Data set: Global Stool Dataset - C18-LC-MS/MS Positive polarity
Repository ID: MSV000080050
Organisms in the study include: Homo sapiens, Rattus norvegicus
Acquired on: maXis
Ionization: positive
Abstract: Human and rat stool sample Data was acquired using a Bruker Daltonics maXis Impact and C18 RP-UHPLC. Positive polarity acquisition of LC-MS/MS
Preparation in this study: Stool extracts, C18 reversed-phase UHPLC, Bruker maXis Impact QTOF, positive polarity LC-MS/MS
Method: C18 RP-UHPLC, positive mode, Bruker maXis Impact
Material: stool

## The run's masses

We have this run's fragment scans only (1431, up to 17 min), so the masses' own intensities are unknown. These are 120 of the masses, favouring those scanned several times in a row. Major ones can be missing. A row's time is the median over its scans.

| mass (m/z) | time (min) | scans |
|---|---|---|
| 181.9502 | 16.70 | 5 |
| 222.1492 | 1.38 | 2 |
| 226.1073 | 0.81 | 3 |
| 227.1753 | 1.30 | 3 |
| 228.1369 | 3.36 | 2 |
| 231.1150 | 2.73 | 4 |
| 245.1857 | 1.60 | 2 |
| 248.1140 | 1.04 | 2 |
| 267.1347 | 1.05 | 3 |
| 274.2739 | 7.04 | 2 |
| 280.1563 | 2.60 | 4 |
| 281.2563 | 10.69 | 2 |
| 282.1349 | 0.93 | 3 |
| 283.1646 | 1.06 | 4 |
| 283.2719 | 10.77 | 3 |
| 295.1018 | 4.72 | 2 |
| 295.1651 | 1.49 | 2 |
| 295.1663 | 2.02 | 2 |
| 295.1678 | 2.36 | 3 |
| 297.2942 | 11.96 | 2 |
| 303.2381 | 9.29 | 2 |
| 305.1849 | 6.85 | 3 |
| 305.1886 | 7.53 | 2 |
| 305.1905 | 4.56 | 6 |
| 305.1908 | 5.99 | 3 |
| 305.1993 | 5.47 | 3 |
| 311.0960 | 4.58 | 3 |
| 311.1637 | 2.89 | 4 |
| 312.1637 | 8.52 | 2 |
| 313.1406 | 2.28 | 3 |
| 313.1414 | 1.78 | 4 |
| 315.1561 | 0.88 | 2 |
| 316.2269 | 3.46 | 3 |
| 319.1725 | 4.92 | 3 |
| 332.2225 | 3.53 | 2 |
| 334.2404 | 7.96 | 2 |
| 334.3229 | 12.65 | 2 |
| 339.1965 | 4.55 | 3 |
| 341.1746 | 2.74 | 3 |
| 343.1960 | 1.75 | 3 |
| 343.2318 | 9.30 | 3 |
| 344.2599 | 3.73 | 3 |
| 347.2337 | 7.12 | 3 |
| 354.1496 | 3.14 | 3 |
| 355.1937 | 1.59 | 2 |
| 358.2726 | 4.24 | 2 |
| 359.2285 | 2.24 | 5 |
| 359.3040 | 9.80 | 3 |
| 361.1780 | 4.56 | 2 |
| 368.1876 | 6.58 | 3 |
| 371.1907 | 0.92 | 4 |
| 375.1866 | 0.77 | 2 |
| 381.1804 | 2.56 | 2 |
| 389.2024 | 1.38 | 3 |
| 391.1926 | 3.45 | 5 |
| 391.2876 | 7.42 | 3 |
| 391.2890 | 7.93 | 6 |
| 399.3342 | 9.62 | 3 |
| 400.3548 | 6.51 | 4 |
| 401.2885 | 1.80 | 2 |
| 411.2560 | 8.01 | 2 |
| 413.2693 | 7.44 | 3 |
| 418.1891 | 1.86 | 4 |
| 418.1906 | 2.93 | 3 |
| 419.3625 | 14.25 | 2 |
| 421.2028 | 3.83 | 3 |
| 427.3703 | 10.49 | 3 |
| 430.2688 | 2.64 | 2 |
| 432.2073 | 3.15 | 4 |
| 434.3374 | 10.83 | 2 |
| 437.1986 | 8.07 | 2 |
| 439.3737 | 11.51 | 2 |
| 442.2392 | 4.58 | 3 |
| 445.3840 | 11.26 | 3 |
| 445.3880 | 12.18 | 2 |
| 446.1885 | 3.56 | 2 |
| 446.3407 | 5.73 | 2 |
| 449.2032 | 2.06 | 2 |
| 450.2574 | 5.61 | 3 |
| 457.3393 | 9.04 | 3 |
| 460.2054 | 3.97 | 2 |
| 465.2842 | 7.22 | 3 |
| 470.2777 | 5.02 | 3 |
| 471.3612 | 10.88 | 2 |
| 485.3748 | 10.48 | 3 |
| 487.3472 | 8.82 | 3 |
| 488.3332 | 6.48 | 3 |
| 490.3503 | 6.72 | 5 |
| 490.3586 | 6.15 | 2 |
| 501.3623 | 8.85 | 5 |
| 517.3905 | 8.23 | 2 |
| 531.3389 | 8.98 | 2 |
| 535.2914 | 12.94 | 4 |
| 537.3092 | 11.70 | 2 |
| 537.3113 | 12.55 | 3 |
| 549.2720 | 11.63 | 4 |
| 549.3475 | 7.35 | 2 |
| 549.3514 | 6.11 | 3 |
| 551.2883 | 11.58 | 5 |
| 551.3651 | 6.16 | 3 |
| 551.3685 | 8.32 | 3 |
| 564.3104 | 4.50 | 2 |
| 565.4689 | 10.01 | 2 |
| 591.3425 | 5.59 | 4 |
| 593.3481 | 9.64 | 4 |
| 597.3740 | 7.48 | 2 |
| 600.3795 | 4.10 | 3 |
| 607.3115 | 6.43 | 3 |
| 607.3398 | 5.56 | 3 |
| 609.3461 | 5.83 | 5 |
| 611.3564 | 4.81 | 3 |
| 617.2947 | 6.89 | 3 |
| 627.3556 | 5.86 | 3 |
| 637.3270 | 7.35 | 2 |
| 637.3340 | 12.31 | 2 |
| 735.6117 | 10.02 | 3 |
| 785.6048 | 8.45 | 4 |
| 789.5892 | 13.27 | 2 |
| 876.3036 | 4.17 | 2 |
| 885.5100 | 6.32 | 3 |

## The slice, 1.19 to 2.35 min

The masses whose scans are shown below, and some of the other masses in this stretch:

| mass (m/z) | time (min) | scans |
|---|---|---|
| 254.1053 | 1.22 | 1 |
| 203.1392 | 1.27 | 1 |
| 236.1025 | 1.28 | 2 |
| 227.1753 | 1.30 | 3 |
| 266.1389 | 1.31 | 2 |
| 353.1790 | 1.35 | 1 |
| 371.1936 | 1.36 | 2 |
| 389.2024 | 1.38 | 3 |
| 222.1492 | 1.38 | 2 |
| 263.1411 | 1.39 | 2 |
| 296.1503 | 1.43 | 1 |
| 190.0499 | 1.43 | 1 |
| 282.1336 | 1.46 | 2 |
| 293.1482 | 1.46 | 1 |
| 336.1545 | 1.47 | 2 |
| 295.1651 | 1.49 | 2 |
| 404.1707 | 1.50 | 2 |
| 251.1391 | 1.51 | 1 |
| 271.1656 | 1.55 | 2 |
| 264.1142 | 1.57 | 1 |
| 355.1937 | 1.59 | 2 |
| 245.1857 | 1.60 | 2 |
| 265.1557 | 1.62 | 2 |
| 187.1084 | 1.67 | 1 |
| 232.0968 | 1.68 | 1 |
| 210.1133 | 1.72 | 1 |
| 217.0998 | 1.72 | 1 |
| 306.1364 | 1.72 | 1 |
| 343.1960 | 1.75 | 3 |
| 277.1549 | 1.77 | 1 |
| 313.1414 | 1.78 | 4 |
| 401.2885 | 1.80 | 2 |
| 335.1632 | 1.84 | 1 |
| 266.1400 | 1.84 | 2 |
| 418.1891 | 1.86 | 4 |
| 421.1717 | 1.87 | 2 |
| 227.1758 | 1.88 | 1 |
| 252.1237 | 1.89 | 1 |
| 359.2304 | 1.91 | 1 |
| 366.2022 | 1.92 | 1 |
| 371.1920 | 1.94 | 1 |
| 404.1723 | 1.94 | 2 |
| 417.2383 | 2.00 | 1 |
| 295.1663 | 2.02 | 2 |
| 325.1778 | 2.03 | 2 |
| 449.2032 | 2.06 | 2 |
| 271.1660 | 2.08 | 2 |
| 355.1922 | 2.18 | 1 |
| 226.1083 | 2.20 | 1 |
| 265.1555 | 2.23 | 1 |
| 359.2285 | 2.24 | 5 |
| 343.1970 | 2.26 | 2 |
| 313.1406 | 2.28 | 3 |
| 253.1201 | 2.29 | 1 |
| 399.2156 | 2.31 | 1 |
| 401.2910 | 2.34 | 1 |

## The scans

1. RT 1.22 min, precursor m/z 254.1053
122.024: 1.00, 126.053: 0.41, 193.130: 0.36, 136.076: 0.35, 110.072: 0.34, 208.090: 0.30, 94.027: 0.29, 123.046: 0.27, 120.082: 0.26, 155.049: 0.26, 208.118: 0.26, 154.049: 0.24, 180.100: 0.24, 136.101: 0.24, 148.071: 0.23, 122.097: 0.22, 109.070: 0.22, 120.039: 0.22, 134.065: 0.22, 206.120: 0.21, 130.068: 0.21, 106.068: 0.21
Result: Fragments with one fitting formula: 136.076 C8H10NO+, 122.097 C8H12N+. No confident formula. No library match.

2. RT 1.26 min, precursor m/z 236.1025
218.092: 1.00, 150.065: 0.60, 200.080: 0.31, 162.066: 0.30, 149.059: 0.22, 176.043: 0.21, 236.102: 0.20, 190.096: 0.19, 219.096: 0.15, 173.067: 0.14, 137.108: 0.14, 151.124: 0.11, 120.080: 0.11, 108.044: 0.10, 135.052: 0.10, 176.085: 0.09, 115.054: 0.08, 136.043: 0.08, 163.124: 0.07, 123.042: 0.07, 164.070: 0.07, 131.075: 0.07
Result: Likely formula C11H13N3O3 ([M+H]+, ion C11H14N3O3+). Class: Carboxylic acids and derivatives.
Annotated peaks:
  m/z 108.044 C6H6NO+
  m/z 115.054 C9H7+
  m/z 120.080 C8H10N+
  m/z 137.108 C8H13N2+
  m/z 149.059 C9H9O2+
  m/z 150.065 C7H8N3O+
  m/z 162.066 C8H8N3O+
  m/z 190.096 C10H12N3O+
  m/z 200.080 C11H10N3O+
  m/z 218.092 C11H12N3O2+
  m/z 236.102 precursor
Ranked candidates for C11H13N3O3 [M+H]+:
  O=C(O)CCCNc1nc2ccc(O)cc2[nH]1 (in silico) 0.18
  other 0.82

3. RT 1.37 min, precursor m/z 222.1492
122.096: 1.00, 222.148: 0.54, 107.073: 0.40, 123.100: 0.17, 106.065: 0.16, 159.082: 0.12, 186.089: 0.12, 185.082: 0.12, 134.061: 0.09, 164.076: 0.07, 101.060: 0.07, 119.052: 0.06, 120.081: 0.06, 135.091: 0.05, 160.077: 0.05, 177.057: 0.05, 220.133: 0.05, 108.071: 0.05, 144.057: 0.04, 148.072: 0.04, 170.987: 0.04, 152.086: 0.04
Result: The ion is C13H20NO2+.
Annotated peaks:
  m/z 101.060 C5H9O2+
  m/z 106.065 C7H8N+
  m/z 120.081 C8H10N+
  m/z 122.096 C8H12N+
  m/z 134.061 C8H8NO+
  m/z 160.077 C10H10NO+
  m/z 222.148 precursor

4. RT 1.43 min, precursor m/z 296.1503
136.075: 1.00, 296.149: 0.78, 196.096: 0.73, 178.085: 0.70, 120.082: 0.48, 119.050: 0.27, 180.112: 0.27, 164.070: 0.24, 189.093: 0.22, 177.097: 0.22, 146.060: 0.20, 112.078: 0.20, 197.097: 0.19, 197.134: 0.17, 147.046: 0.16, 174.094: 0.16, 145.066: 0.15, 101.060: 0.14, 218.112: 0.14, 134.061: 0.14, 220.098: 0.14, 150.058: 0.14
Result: Best ion formula, uncertain: C15H22NO5+.
Annotated peaks:
  m/z 101.060 C5H9O2+
  m/z 119.050 C8H7O+
  m/z 120.082 C8H10N+
  m/z 134.061 C8H8NO+
  m/z 136.075 C8H10NO+
  m/z 146.060 C9H8NO+
  m/z 164.070 C9H10NO2+
  m/z 178.085 C10H12NO2+
  m/z 196.096 C10H14NO3+
  m/z 220.098 C12H14NO3+
  m/z 296.149 precursor

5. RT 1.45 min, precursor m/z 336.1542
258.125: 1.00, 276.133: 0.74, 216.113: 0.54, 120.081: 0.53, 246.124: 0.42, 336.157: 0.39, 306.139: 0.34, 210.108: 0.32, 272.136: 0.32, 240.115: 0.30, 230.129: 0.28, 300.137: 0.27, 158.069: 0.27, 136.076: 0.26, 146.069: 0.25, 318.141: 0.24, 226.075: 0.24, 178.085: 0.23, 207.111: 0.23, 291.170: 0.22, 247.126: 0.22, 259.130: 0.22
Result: Neutral losses: C2H4O2 to 276.133, CH2O2 + H2O to 272.136, C5H7NO3 to 207.111. Fragments with one fitting formula: 120.081 C8H10N+. No confident formula. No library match.

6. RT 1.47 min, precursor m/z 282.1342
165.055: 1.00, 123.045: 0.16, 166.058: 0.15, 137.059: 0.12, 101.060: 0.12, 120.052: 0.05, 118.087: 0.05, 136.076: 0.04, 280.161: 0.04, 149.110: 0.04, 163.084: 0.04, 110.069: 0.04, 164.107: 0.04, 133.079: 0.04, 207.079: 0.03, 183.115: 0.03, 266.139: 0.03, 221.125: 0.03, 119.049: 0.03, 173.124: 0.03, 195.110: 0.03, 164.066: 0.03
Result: The ion is C14H20NO5+.
Annotated peaks:
  m/z 101.060 C5H9O2+
  m/z 118.087 C5H12NO2+
  m/z 123.045 C7H7O2+
  m/z 136.076 C8H10NO+
  m/z 137.059 C8H9O2+
  m/z 165.055 C9H9O3+

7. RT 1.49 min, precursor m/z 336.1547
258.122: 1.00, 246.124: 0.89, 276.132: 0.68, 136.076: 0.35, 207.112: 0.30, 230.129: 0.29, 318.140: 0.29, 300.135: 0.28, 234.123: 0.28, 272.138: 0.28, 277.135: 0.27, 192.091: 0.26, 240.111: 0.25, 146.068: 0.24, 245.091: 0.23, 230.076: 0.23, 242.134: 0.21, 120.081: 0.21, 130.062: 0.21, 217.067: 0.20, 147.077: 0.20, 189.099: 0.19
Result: Best ion formula, uncertain: C16H22N3O5+.
Annotated peaks:
  m/z 120.081 C8H10N+
  m/z 136.076 C8H10NO+
  m/z 147.077 C5H11N2O3+
  m/z 207.112 C11H15N2O2+
  m/z 230.076 C8H12N3O5+
  m/z 230.129 C13H16N3O+
  m/z 234.123 C12H16N3O2+
  m/z 245.091 C13H13N2O3+
  m/z 246.124 C13H16N3O2+
  m/z 258.122 C14H16N3O2+
  m/z 272.138 C15H18N3O2+
  m/z 276.132 C14H18N3O3+
  m/z 300.135 C16H18N3O3+

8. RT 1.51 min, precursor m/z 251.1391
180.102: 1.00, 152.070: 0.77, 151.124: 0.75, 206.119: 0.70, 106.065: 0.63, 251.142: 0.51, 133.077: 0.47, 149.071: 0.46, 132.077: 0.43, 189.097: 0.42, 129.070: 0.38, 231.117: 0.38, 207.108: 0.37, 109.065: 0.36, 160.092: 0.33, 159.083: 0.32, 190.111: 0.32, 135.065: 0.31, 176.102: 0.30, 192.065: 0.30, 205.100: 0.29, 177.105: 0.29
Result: Neutral losses: C3H9N to 192.065. Fragments with one fitting formula: 129.070 C10H9+, 106.065 C7H8N+. No confident formula. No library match.

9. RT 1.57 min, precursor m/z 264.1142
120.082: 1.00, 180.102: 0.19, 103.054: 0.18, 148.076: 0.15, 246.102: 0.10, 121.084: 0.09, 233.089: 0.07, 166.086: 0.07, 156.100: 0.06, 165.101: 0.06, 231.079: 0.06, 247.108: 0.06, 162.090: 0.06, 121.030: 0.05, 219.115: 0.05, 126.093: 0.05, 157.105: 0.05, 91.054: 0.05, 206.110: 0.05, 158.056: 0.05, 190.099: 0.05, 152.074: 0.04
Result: Fragments with one fitting formula: 120.082 C8H10N+, 103.054 C8H7+. Ranked ion formulas (unconfirmed): C14H19NO2P+ 0.87. If right, neutral C14H18NO2P, [M+H]+. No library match.

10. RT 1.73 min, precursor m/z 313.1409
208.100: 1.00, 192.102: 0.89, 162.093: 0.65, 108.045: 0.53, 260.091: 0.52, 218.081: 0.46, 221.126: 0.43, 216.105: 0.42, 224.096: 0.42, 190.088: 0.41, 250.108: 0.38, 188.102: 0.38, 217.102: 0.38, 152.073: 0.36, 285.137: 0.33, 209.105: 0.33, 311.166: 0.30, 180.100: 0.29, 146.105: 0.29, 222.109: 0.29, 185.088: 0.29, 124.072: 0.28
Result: Best ion formula, uncertain: C14H21N2O6+. A better scan would help confirm this.

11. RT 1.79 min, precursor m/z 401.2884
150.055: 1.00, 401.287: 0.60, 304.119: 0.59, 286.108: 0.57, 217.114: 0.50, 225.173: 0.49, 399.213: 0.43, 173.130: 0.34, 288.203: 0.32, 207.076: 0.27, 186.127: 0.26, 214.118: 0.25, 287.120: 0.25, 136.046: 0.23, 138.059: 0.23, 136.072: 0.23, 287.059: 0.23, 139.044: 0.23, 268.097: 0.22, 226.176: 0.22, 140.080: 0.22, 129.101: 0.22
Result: No confident formula. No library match.

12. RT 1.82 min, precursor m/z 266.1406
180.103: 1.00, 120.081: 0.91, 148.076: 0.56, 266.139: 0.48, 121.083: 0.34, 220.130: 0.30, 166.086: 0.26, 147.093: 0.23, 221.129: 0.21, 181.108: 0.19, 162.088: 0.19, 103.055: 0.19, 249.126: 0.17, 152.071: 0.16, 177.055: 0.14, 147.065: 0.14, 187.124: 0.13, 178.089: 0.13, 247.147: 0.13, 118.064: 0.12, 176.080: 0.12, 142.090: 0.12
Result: Best ion formula, uncertain: C14H20NO4+. A better scan would help confirm this.
Annotated peaks:
  m/z 103.055 C8H7+
  m/z 118.064 C8H8N+
  m/z 120.081 C8H10N+
  m/z 147.065 C6H11O4+
  m/z 148.076 C9H10NO+
  m/z 152.071 C8H10NO2+
  m/z 166.086 C9H12NO2+
  m/z 177.055 C10H9O3+
  m/z 180.103 C10H14NO2+
  m/z 266.139 precursor

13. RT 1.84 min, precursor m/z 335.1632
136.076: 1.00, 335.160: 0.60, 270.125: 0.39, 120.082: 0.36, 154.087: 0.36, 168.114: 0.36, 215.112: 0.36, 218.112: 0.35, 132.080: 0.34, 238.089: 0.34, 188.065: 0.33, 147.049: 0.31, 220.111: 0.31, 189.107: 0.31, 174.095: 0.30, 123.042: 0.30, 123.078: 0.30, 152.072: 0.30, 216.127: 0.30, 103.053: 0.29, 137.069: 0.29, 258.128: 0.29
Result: Neutral losses: C6H10O4 to 189.107. Fragments with one fitting formula: 154.087 C8H12NO2+. No confident formula. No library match.

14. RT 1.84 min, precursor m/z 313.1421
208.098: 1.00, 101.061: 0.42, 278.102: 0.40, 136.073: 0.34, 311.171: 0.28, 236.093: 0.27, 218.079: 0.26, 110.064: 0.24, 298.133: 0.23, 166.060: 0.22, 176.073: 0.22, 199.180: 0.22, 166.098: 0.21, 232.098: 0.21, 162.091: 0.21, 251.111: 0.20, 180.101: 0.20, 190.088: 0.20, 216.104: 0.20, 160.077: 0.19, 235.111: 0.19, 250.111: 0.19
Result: Neutral losses: C8H13NO5 to 110.064. Fragments with one fitting formula: 101.061 C5H9O2+. No confident formula. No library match.

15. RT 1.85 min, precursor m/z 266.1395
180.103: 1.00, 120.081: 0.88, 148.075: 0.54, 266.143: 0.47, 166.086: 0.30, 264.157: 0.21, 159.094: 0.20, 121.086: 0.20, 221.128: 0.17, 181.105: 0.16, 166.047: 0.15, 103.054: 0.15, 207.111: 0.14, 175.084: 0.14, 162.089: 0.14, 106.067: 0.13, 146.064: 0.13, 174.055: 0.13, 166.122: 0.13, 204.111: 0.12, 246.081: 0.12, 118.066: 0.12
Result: Best ion formula, uncertain: C14H20NO4+.
Annotated peaks:
  m/z 103.054 C8H7+
  m/z 118.066 C8H8N+
  m/z 120.081 C8H10N+
  m/z 148.075 C9H10NO+
  m/z 166.086 C9H12NO2+
  m/z 166.122 C10H16NO+
  m/z 180.103 C10H14NO2+

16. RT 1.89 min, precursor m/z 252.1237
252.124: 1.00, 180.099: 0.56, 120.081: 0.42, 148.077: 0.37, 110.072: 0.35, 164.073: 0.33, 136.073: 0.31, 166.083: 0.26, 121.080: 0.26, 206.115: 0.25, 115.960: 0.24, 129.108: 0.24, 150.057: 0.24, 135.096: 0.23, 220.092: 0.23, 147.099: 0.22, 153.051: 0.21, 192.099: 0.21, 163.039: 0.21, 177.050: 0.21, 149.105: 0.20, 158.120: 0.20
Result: Best ion formula, uncertain: C13H18NO4+. A better scan would help confirm this. Some main peaks are unassigned, so the spectrum may be mixed.

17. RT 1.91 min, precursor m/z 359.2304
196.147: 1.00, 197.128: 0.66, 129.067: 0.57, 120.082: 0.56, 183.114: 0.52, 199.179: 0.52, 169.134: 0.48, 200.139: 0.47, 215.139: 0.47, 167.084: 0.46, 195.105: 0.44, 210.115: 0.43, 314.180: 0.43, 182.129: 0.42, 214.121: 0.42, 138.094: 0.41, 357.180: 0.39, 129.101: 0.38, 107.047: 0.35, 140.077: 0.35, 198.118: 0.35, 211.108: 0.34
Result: Best ion formula, uncertain: C16H31N4O5+. The call may need more than this one scan.
Annotated peaks:
  m/z 129.101 C6H13N2O+
  m/z 167.084 C13H11+
  m/z 169.134 C9H17N2O+
  m/z 182.129 C9H16N3O+
  m/z 197.128 C10H17N2O2+
  m/z 199.179 C11H23N2O+
  m/z 200.139 C9H18N3O2+
  m/z 211.108 C10H15N2O3+
  m/z 214.121 C14H16NO+
  m/z 215.139 C10H19N2O3+

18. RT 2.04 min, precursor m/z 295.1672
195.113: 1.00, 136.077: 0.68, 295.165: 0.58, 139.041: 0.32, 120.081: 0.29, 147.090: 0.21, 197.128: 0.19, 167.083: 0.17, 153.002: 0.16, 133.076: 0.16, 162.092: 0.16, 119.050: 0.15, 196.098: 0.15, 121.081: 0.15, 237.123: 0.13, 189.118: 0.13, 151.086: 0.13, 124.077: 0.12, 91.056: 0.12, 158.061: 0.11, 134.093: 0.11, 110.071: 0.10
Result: Likely formula C15H22N2O4 ([M+H]+, ion C15H23N2O4+). A better scan would help confirm this.
Annotated peaks:
  m/z 119.050 C8H7O+
  m/z 120.081 C8H10N+
  m/z 133.076 C8H9N2+
  m/z 136.077 C8H10NO+
  m/z 147.090 C9H11N2+
  m/z 151.086 C8H11N2O+
  m/z 195.113 C10H15N2O2+
  m/z 196.098 C10H14NO3+
  m/z 197.128 C10H17N2O2+
  m/z 237.123 C12H17N2O3+
  m/z 295.165 precursor

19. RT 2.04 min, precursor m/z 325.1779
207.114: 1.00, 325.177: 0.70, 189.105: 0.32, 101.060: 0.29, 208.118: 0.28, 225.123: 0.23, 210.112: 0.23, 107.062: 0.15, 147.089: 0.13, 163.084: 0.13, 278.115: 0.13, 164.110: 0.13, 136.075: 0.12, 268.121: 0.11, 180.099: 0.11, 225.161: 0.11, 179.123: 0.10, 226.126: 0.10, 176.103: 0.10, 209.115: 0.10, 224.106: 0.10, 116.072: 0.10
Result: Fragments with one fitting formula: 101.060 C5H9O2+. Ranked ion formulas (unconfirmed): C13H29N2O5S+ 0.33. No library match.

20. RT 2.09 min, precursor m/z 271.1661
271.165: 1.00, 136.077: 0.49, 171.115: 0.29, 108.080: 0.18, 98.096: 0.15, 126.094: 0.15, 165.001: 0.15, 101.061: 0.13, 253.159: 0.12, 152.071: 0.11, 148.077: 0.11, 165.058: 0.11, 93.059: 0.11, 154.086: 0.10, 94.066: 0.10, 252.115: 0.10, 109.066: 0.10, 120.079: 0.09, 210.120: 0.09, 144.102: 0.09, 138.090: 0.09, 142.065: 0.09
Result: Best ion formula, uncertain: C13H23N2O4+. A better scan would help confirm this.

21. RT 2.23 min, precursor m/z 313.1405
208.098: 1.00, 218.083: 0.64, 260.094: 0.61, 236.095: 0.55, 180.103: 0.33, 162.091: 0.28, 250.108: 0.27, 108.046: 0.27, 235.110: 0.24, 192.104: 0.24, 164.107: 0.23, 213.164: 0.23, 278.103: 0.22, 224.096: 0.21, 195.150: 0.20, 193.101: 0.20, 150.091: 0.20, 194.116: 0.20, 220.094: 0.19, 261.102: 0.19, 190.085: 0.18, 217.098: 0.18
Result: Best ion formula, uncertain: C14H21N2O6+. A better scan would help confirm this.

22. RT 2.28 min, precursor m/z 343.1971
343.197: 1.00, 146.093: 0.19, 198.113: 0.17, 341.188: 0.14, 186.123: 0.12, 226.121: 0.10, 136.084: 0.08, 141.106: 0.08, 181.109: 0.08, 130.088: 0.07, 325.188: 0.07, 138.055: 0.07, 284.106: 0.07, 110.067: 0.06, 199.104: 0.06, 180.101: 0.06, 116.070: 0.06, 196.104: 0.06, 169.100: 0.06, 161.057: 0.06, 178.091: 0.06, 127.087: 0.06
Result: Neutral losses: H2O to 325.188. Fragments with one fitting formula: 116.070 C5H10NO2+. No confident formula. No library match.

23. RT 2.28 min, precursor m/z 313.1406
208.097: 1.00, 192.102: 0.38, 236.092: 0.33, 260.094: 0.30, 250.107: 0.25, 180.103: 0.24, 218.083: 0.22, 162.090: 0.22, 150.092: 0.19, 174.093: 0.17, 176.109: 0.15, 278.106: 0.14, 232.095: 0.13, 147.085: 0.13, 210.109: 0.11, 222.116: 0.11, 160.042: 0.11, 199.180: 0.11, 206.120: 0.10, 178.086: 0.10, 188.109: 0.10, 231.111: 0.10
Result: Best ion formula, uncertain: C14H21N2O6+. A better scan would help confirm this.
Annotated peaks:
  m/z 150.092 C9H12NO+
  m/z 162.090 C10H12NO+
  m/z 178.086 C10H12NO2+
  m/z 180.103 C10H14NO2+
  m/z 192.102 C11H14NO2+
  m/z 208.097 C11H14NO3+
  m/z 231.111 C13H15N2O2+
  m/z 232.095 C13H14NO3+
  m/z 236.092 C12H14NO4+
  m/z 250.107 C13H16NO4+

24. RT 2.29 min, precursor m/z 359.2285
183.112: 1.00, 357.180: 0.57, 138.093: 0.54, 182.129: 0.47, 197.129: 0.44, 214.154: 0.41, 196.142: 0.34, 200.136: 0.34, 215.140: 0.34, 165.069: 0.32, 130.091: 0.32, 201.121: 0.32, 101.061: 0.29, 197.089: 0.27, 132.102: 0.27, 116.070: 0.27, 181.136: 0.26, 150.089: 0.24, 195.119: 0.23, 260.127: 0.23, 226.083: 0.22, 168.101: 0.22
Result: Fragments with one fitting formula: 132.102 C6H14NO2+, 116.070 C5H10NO2+. No confident formula. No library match.

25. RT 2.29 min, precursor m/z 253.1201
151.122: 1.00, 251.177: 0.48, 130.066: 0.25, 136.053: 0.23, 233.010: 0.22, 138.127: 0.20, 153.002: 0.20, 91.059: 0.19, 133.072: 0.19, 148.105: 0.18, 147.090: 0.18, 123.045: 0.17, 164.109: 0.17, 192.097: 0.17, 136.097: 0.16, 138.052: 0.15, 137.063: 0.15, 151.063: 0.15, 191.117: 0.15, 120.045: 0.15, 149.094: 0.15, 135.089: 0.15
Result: Best ion formula, uncertain: C12H17N2O4+. A better scan would help confirm this. Some main peaks are unassigned, so the spectrum may be mixed.

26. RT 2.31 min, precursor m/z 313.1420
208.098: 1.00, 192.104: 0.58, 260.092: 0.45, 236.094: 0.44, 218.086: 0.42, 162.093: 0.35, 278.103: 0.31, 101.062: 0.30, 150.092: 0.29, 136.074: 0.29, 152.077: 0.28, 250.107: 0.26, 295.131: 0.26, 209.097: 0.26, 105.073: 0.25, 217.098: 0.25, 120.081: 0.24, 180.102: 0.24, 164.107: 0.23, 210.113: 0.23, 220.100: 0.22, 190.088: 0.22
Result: Best ion formula, uncertain: C14H21N2O6+. A better scan would help confirm this.

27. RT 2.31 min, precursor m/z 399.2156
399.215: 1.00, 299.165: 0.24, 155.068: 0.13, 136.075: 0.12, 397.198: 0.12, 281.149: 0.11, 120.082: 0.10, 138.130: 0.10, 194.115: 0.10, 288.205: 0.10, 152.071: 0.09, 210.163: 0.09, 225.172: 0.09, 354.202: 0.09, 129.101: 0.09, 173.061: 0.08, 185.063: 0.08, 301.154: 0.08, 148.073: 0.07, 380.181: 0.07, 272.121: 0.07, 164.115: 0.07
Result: Fragments with one fitting formula: 152.071 C8H10NO2+, 120.082 C8H10N+. No confident formula. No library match.

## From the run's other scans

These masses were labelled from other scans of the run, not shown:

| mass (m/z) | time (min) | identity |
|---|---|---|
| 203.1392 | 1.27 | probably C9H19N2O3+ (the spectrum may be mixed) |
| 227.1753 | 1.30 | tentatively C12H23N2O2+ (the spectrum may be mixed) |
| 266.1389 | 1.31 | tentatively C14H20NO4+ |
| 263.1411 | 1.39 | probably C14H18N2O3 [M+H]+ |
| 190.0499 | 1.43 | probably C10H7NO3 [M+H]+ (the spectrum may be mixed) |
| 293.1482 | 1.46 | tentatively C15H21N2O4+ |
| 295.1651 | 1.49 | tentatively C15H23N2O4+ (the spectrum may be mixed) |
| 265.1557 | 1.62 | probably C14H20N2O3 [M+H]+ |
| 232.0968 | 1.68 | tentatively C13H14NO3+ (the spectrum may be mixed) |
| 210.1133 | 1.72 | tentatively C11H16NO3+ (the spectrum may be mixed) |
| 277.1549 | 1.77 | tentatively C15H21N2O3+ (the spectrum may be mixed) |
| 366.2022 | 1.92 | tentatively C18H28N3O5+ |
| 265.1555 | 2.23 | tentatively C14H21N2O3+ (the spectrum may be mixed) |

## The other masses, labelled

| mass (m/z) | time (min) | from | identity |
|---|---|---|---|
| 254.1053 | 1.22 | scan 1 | no label |
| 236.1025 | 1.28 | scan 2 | probably C11H13N3O3 [M+H]+ |
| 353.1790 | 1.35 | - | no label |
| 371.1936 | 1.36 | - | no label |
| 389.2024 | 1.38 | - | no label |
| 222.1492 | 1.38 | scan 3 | C13H20NO2+ |
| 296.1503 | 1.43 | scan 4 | tentatively C15H22NO5+ |
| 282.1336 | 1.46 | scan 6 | C14H20NO5+ |
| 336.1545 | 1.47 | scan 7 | tentatively C16H22N3O5+ |
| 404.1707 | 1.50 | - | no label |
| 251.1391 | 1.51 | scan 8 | no label |
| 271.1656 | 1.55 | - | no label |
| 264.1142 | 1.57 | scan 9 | no label |
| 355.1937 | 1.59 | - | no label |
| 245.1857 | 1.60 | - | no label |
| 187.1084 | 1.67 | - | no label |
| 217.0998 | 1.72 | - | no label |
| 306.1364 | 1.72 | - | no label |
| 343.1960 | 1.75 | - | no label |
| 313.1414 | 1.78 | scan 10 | tentatively C14H21N2O6+ |
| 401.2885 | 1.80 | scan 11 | no label |
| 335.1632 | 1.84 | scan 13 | no label |
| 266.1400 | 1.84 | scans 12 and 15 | tentatively C14H20NO4+ |
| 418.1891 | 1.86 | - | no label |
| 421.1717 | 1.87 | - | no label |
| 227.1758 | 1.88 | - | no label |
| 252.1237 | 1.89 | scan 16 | tentatively C13H18NO4+ (the spectrum may be mixed) |
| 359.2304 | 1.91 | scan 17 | tentatively C16H31N4O5+ |
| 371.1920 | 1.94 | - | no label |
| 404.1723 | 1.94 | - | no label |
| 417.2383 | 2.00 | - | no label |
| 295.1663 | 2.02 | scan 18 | probably C15H22N2O4 [M+H]+ |
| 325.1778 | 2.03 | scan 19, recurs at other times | no label (perhaps background, or a peak's tail) |
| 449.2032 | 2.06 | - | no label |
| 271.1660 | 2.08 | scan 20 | tentatively C13H23N2O4+ |
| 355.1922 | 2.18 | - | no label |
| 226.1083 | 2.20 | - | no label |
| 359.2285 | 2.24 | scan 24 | no label |
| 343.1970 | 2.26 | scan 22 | no label |
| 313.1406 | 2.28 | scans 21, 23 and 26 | tentatively C14H21N2O6+ |
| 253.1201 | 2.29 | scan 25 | tentatively C12H17N2O4+ (the spectrum may be mixed) |
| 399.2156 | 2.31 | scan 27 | no label |
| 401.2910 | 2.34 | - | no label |